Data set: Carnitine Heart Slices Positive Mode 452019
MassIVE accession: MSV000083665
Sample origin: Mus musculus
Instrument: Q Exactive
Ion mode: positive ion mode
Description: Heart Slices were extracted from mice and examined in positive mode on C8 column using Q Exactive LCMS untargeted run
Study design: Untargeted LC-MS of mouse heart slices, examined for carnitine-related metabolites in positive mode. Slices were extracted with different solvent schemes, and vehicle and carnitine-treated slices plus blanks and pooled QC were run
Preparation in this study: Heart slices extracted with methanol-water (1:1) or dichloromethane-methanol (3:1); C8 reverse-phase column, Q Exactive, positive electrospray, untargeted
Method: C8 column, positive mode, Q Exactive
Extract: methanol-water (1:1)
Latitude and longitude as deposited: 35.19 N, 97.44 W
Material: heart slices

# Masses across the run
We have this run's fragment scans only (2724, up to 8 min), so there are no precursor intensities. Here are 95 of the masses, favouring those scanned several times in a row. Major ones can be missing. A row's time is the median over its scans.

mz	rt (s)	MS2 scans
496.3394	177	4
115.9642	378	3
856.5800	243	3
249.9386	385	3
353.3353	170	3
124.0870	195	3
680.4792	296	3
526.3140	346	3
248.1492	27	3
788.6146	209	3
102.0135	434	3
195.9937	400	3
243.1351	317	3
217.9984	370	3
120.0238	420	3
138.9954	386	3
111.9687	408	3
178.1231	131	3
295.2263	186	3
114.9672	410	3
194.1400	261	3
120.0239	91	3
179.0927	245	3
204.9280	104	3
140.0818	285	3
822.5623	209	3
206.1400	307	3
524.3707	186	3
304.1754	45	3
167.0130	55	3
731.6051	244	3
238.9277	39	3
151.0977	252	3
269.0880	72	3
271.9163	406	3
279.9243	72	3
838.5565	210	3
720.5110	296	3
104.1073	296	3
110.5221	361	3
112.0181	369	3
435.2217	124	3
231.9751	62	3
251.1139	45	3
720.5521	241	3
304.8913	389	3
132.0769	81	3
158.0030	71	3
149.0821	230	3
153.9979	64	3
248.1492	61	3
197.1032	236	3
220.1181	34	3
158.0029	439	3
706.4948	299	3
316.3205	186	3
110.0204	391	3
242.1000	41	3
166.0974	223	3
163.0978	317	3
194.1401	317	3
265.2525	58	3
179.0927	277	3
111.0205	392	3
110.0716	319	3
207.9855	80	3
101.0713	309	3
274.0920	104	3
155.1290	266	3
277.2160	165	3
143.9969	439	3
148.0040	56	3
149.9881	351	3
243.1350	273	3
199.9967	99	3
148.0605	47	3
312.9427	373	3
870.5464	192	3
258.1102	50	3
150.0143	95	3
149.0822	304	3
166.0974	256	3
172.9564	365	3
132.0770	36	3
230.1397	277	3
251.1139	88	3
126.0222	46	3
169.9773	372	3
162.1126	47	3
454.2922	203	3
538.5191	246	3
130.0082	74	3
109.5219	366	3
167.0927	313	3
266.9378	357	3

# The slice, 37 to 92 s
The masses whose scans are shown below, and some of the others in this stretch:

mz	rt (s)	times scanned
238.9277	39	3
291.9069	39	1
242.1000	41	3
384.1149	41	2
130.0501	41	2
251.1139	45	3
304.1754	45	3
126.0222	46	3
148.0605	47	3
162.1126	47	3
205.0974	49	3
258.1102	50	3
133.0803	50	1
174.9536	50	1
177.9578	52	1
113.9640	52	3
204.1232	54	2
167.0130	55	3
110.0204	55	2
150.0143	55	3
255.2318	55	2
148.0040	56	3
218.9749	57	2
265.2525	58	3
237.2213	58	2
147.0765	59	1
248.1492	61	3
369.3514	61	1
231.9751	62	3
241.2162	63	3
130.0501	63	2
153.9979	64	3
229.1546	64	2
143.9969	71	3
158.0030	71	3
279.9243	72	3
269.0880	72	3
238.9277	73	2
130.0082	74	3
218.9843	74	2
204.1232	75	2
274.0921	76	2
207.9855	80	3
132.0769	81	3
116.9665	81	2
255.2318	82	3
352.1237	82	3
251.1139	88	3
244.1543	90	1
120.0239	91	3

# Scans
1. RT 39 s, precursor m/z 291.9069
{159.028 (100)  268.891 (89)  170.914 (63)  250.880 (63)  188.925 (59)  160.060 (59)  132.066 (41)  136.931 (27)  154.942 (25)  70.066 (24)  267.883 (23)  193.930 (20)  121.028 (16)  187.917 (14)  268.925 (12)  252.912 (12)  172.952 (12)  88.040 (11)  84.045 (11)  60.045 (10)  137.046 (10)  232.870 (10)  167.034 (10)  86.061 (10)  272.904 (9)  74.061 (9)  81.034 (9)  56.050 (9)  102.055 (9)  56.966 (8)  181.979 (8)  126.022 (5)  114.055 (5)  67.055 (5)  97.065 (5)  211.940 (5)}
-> Reads as inorganic or metal-containing ion. Estimated probability 0.80.

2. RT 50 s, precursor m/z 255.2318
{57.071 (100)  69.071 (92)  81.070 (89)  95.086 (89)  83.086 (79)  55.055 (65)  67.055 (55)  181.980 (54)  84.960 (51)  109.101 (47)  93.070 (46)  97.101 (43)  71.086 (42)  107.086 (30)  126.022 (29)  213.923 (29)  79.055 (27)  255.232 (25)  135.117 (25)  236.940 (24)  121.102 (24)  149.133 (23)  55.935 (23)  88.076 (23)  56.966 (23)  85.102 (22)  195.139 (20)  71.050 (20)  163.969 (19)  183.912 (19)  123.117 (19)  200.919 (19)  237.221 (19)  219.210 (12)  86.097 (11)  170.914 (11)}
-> By mass alone: 123.117 C9H15+, 109.101 C8H13+, 97.101 C7H13+, 95.086 C7H11+, 85.102 C6H13+, 83.086 C6H11+, 81.070 C6H9+, 71.086 C5H11+, 71.050 C4H7O+, 69.071 C5H9+, 67.055 C5H7+, 57.071 C4H9+, 55.055 C4H7+. No confident formula. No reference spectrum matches.

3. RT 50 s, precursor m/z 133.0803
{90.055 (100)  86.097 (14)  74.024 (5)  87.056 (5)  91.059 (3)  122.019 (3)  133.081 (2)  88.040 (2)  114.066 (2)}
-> [M+H]+ of C4H9N3O2, probably Creatine, CN(CC(=O)O)C(=N)N. Estimated probability 0.78. Class: Carboxylic acids and derivatives. The selected precursor is its M+1 isotope peak.

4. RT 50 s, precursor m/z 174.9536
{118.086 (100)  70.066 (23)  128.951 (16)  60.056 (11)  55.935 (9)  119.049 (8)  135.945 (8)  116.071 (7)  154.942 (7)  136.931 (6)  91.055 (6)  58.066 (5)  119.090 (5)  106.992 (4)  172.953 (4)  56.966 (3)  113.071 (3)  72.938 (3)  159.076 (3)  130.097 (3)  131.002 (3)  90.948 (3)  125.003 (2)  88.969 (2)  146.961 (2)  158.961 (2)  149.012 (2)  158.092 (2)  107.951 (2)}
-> Reads as inorganic or metal-containing ion. A better scan would help confirm this. Estimated probability 0.78.

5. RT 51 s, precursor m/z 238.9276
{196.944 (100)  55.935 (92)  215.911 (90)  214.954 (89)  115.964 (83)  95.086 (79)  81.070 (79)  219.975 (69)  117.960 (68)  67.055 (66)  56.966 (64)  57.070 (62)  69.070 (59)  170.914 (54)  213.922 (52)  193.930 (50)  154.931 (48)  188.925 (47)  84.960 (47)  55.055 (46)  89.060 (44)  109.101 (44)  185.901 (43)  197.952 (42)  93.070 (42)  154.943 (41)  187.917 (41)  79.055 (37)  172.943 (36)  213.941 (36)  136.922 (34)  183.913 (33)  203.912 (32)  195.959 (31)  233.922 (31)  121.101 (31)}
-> Reads as inorganic or metal-containing ion. Estimated probability 0.80.

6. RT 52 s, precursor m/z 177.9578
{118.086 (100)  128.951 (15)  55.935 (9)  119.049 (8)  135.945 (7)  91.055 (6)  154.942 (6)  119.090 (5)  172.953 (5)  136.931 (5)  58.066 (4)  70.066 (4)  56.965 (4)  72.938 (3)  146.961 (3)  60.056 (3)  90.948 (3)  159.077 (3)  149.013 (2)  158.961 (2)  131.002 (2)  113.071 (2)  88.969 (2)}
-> No confident formula. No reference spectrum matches.

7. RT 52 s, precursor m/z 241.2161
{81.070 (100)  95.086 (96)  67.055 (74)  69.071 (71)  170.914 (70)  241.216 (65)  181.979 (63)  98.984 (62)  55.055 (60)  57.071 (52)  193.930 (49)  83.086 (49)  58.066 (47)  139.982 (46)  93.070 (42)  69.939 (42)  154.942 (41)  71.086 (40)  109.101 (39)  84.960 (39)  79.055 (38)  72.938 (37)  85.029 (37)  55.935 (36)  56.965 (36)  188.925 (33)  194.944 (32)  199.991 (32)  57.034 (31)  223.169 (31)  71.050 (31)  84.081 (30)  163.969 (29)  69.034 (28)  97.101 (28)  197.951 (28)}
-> By mass alone: 109.101 C8H13+, 97.101 C7H13+, 95.086 C7H11+, 85.029 C4H5O2+, 83.086 C6H11+, 81.070 C6H9+, 71.086 C5H11+, 71.050 C4H7O+, 69.071 C5H9+, 69.034 C4H5O+, 67.055 C5H7+, 57.071 C4H9+, 57.034 C3H5O+, 55.055 C4H7+. No confident formula. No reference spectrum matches.

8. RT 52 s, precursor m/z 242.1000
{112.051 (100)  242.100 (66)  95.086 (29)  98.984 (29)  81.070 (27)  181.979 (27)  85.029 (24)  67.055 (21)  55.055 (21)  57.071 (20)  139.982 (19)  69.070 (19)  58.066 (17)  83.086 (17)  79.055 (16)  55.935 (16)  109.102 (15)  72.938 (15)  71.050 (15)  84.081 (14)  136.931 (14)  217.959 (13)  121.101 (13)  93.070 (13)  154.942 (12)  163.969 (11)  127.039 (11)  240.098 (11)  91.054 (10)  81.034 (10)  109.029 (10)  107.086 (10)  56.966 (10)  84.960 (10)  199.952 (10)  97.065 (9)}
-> Best ion formula, uncertain: C9H17NNaO5+. A better scan would help confirm this. Estimated probability 0.66.
Possible structures for C9H17NO5 [M+Na]+ (probability):
  pantothenic acid, CC(C)(CO)C(O)C(=O)NCCC(=O)O: 15%
  other: 85%
Peaks:
  242.100 precursor
  127.039 C6H7O3+
  121.101 C9H13+
  109.102 C8H13+
  109.029 C6H5O2+
  107.086 C8H11+
  97.065 C6H9O+
  95.086 C7H11+
  93.070 C7H9+
  91.054 C7H7+
  85.029 C4H5O2+
  84.081 C5H10N+
  83.086 C6H11+
  81.070 C6H9+
  81.034 C5H5O+
  79.055 C6H7+
  71.050 C4H7O+
  69.070 C5H9+
  67.055 C5H7+
  58.066 C3H8N+
  57.071 C4H9+
  55.055 C4H7+

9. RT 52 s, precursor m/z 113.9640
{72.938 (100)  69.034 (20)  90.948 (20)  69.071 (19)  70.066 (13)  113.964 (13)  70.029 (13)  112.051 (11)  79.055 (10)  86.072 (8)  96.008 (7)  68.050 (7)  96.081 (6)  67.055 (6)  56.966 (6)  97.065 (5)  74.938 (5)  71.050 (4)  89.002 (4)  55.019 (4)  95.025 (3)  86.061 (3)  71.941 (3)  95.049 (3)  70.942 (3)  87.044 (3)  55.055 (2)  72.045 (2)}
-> Reads as iron adduct ion (FeC2H4NO+). A better scan would help confirm this. Estimated probability 0.95.

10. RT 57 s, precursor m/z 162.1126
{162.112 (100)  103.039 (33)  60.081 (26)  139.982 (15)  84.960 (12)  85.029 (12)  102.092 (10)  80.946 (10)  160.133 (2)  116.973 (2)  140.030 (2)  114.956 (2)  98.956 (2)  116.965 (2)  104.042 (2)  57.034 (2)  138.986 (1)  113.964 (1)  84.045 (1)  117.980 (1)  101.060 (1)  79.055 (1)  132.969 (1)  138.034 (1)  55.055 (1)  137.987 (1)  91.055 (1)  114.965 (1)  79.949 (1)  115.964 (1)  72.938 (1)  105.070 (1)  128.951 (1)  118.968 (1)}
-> Composition C7H16NO3+; not identified further. Estimated probability 1.00.
Peaks:
  162.112 precursor
  103.039 C4H7O3+ (C3H9N lost)
  102.092 C5H12NO+ (C2H4O2 lost)
  85.029 C4H5O2+
  84.045 C4H6NO+
  60.081 C3H10N+
  57.034 C3H5O+

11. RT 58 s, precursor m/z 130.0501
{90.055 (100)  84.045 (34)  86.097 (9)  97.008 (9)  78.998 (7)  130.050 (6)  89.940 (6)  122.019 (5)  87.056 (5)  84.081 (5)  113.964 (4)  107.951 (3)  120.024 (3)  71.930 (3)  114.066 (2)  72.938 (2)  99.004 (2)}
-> Composition C5H8NO3+; not identified further. Estimated probability 0.94.
Possible structures for C5H7NO3 [M+H]+ (probability):
  Pyroglutamic acid, O=C1CCC(C(=O)O)N1: 13%
  other: 87%
Peaks:
  130.050 precursor
  84.045 C4H6NO+ (CH2O2 lost)

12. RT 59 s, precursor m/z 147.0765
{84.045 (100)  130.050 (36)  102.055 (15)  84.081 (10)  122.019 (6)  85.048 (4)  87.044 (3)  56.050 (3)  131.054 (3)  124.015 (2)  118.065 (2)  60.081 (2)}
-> Glutamine, C5H10N2O3, [M+H]+, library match (level 2). SMILES NC(CCC(N)=O)C(=O)O.
Peaks:
  130.050 C5H8NO3+ (NH3 lost)
  102.055 C4H8NO2+ (CH3NO lost)
  84.045 C4H6NO+ (CH5NO2 lost)
  56.050 C3H6N+ (C2H5NO3 lost)

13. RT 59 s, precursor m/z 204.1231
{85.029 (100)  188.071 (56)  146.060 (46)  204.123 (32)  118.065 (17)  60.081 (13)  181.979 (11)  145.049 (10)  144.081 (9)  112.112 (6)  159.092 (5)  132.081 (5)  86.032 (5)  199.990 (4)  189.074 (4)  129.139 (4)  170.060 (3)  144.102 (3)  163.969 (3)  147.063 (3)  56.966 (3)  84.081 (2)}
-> Composition C9H18NO4+; not identified further. Estimated probability 0.99.
Peaks:
  204.123 precursor
  145.049 C6H9O4+ (C3H9N lost)
  132.081 C9H10N+
  118.065 C8H8N+
  112.112 C7H14N+ (C2H4O4 lost)
  85.029 C4H5O2+
  60.081 C3H10N+

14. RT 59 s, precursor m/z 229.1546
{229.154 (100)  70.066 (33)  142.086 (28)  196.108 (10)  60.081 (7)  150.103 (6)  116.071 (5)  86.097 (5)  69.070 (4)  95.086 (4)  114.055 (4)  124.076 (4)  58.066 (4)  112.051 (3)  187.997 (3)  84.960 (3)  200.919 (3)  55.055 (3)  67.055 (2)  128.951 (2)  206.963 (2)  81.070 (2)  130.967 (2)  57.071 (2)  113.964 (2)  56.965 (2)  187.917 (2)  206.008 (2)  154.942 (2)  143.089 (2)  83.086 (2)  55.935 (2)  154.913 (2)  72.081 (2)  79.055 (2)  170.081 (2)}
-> Composition C11H21N2O3+; not identified further. Estimated probability 0.99.
Peaks:
  229.154 precursor
  170.081 C8H12NO3+ (C3H9N lost)
  142.086 C7H12NO2+ (C4H9NO lost)
  124.076 C7H10NO+
  116.071 C5H10NO2+
  114.055 C5H8NO2+
  95.086 C7H11+
  86.097 C5H12N+
  83.086 C6H11+
  81.070 C6H9+
  79.055 C6H7+
  72.081 C4H10N+
  70.066 C4H8N+
  69.070 C5H9+
  67.055 C5H7+
  60.081 C3H10N+
  58.066 C3H8N+
  57.071 C4H9+
  55.055 C4H7+

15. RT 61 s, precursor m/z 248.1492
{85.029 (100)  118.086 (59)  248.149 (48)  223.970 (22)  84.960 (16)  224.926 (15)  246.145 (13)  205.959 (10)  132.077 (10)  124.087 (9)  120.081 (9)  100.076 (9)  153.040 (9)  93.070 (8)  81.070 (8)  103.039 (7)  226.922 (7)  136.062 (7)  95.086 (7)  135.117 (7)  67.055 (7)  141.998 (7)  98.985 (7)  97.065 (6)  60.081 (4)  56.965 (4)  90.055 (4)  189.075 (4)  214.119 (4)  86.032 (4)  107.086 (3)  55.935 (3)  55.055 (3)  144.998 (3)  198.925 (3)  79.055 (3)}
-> Lipid: CAR 4:0;O (C11H21NO5, [M+H]+). Only the carbons, unsaturation and extra oxygens of the chain are known.
Peaks:
  248.149 precursor
  136.062 C4H10NO4+
  135.117 C10H15+
  120.081 C8H10N+
  118.086 C5H12NO2+
  103.039 C4H7O3+
  100.076 C5H10NO+
  97.065 C6H9O+
  95.086 C7H11+
  93.070 C7H9+
  85.029 C4H5O2+
  81.070 C6H9+
  67.055 C5H7+
  60.081 C3H10N+

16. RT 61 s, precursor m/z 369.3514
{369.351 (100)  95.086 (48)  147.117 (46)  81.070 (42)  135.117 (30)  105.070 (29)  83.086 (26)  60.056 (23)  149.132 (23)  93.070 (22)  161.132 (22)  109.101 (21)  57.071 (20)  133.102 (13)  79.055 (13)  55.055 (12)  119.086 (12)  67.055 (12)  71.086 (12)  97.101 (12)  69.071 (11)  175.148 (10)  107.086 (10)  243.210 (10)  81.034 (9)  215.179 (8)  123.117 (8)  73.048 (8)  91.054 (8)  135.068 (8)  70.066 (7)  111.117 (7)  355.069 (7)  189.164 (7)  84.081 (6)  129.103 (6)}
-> Precursor ion composition C27H45+; no structure assigned.
Peaks:
  369.351 precursor
  243.210 C18H27+
  215.179 C16H23+
  189.164 C14H21+
  175.148 C13H19+
  161.132 C12H17+
  149.132 C11H17+
  147.117 C11H15+
  135.117 C10H15+
  133.102 C10H13+
  123.117 C9H15+
  119.086 C9H11+
  111.117 C8H15+
  109.101 C8H13+
  107.086 C8H11+
  105.070 C8H9+
  97.101 C7H13+
  95.086 C7H11+
  93.070 C7H9+
  91.054 C7H7+
  83.086 C6H11+
  81.070 C6H9+
  79.055 C6H7+
  71.086 C5H11+
  69.071 C5H9+
  67.055 C5H7+
  57.071 C4H9+
  55.055 C4H7+

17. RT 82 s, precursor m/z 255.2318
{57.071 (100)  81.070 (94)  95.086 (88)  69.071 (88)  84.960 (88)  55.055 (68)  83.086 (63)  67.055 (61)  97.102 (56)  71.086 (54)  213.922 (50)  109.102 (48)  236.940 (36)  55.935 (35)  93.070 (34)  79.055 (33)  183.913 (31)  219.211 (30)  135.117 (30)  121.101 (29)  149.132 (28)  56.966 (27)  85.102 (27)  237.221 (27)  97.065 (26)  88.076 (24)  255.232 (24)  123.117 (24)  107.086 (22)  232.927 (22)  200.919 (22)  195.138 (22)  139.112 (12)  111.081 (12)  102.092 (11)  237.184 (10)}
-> Composition C16H31O2+; not identified further. Estimated probability 1.00.
Peaks:
  255.232 precursor
  237.221 C16H29O+ (H2O lost)
  219.211 C16H27+ (2 H2O lost)
  139.112 C9H15O+
  135.117 C10H15+
  123.117 C9H15+
  121.101 C9H13+
  111.081 C7H11O+
  109.102 C8H13+
  107.086 C8H11+
  97.102 C7H13+
  97.065 C6H9O+
  95.086 C7H11+
  93.070 C7H9+
  85.102 C6H13+
  83.086 C6H11+
  81.070 C6H9+
  79.055 C6H7+
  71.086 C5H11+
  69.071 C5H9+
  67.055 C5H7+
  57.071 C4H9+
  55.055 C4H7+

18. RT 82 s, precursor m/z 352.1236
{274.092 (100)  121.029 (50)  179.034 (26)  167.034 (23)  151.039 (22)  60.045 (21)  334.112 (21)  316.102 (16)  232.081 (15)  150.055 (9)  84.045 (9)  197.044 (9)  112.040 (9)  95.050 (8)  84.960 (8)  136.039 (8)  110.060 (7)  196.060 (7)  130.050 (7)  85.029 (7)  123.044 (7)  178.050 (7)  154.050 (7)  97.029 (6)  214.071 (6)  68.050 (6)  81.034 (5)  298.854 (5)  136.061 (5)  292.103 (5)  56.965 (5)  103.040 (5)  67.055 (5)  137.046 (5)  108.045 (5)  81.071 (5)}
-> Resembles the [M+H]+ spectrum of Aceneuramic acid (CC(=O)NC(C(O)CC(=O)C(=O)O)C(O)C(O)C(O)CO, m/z 310.1133); the precursor differs by +C2H2O. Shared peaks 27, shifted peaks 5. Likely C13H21NO10, observed as [M+H]+. Reads as an acetyl group added. The link is tentative.
Peaks:
  292.103 C11H18NO8+ (C2H4O2 lost)
  214.071 C9H12NO5+
  179.034 C9H7O4+
  178.050 C9H8NO3+
  167.034 C8H7O4+
  154.050 C7H8NO3+
  151.039 C8H7O3+
  150.055 C8H8NO2+
  136.039 C7H6NO2+
  130.050 C5H8NO3+
  123.044 C7H7O2+
  121.029 C7H5O2+
  112.040 C5H6NO2+
  110.060 C6H8NO+
  108.045 C6H6NO+
  103.040 C4H7O3+
  97.029 C5H5O2+
  95.050 C6H7O+
  85.029 C4H5O2+
  84.045 C4H6NO+
  81.034 C5H5O+
  68.050 C4H6N+
  67.055 C5H7+
  60.045 C2H6NO+

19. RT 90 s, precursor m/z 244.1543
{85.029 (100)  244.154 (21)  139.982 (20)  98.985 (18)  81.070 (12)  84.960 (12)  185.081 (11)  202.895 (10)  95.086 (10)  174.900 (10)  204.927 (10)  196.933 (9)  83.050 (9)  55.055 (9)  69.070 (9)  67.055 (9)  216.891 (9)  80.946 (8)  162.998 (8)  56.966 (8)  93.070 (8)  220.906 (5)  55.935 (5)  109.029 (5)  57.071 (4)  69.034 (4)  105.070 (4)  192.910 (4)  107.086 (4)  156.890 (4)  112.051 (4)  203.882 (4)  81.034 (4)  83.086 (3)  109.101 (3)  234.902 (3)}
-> acylcarnitine; CAR 5:1; C12H21NO4; [M+H]+. Double-bond position and branching are not determined.
Peaks:
  244.154 precursor
  185.081 C9H13O4+ (C3H9N lost)
  109.029 C6H5O2+
  105.070 C8H9+
  95.086 C7H11+
  93.070 C7H9+
  85.029 C4H5O2+
  83.050 C5H7O+
  81.070 C6H9+
  69.070 C5H9+
  69.034 C4H5O+
  67.055 C5H7+
  57.071 C4H9+
  55.055 C4H7+

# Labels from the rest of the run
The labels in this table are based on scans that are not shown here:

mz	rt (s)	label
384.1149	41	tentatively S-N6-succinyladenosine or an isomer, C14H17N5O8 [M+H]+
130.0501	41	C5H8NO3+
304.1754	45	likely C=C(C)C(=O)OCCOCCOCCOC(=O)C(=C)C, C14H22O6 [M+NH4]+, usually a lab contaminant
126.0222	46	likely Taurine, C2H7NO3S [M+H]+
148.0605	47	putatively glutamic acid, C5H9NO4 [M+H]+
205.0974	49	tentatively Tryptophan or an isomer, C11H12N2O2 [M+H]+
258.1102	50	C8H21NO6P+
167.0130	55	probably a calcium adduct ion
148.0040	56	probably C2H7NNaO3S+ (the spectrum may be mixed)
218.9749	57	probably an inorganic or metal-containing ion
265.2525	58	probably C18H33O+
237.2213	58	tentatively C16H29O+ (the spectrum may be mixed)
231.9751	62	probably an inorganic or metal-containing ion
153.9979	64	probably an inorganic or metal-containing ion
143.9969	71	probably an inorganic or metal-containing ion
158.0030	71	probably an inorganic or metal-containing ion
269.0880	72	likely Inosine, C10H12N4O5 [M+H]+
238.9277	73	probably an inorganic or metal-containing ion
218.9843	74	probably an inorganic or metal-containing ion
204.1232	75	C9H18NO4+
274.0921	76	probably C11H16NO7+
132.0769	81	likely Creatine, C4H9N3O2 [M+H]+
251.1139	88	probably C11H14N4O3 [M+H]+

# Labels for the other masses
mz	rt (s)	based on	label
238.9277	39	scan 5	probably an inorganic or metal-containing ion
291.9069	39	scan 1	probably an inorganic or metal-containing ion
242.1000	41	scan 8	tentatively C9H17NNaO5+
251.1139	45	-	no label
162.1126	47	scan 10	C7H16NO3+
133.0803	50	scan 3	perhaps an isotope peak of C4H10N3O2+
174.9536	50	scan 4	probably an inorganic or metal-containing ion
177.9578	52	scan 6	no label
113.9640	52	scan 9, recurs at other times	probably an iron adduct ion (perhaps background, or a peak's tail)
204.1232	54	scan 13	C9H18NO4+
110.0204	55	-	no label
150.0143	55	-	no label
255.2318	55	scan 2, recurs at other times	no label (perhaps background, or a peak's tail)
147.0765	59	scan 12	putatively Glutamine, C5H10N2O3 [M+H]+
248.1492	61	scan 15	CAR 4:0;O, C11H21NO5 [M+H]+
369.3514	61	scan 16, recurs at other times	C27H45+ (perhaps background, or a peak's tail)
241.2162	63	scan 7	no label
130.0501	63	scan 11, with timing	probably [M+H-NH3]+ of the molecule that gives 147.0765 (putatively Glutamine)
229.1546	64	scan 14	C11H21N2O3+
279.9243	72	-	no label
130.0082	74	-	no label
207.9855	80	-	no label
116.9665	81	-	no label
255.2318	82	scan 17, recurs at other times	C16H31O2+ (perhaps background, or a peak's tail)
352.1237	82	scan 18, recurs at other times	probably C13H21NO10 [M+H]+ (perhaps background, or a peak's tail)
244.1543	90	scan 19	CAR 5:1, C12H21NO4 [M+H]+
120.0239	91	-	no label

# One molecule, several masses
- At 59 s, 2 masses probably come from one molecule, putatively Glutamine (C5H10N2O3): 147.0765 [M+H]+ and 130.0501 [M+H-NH3]+.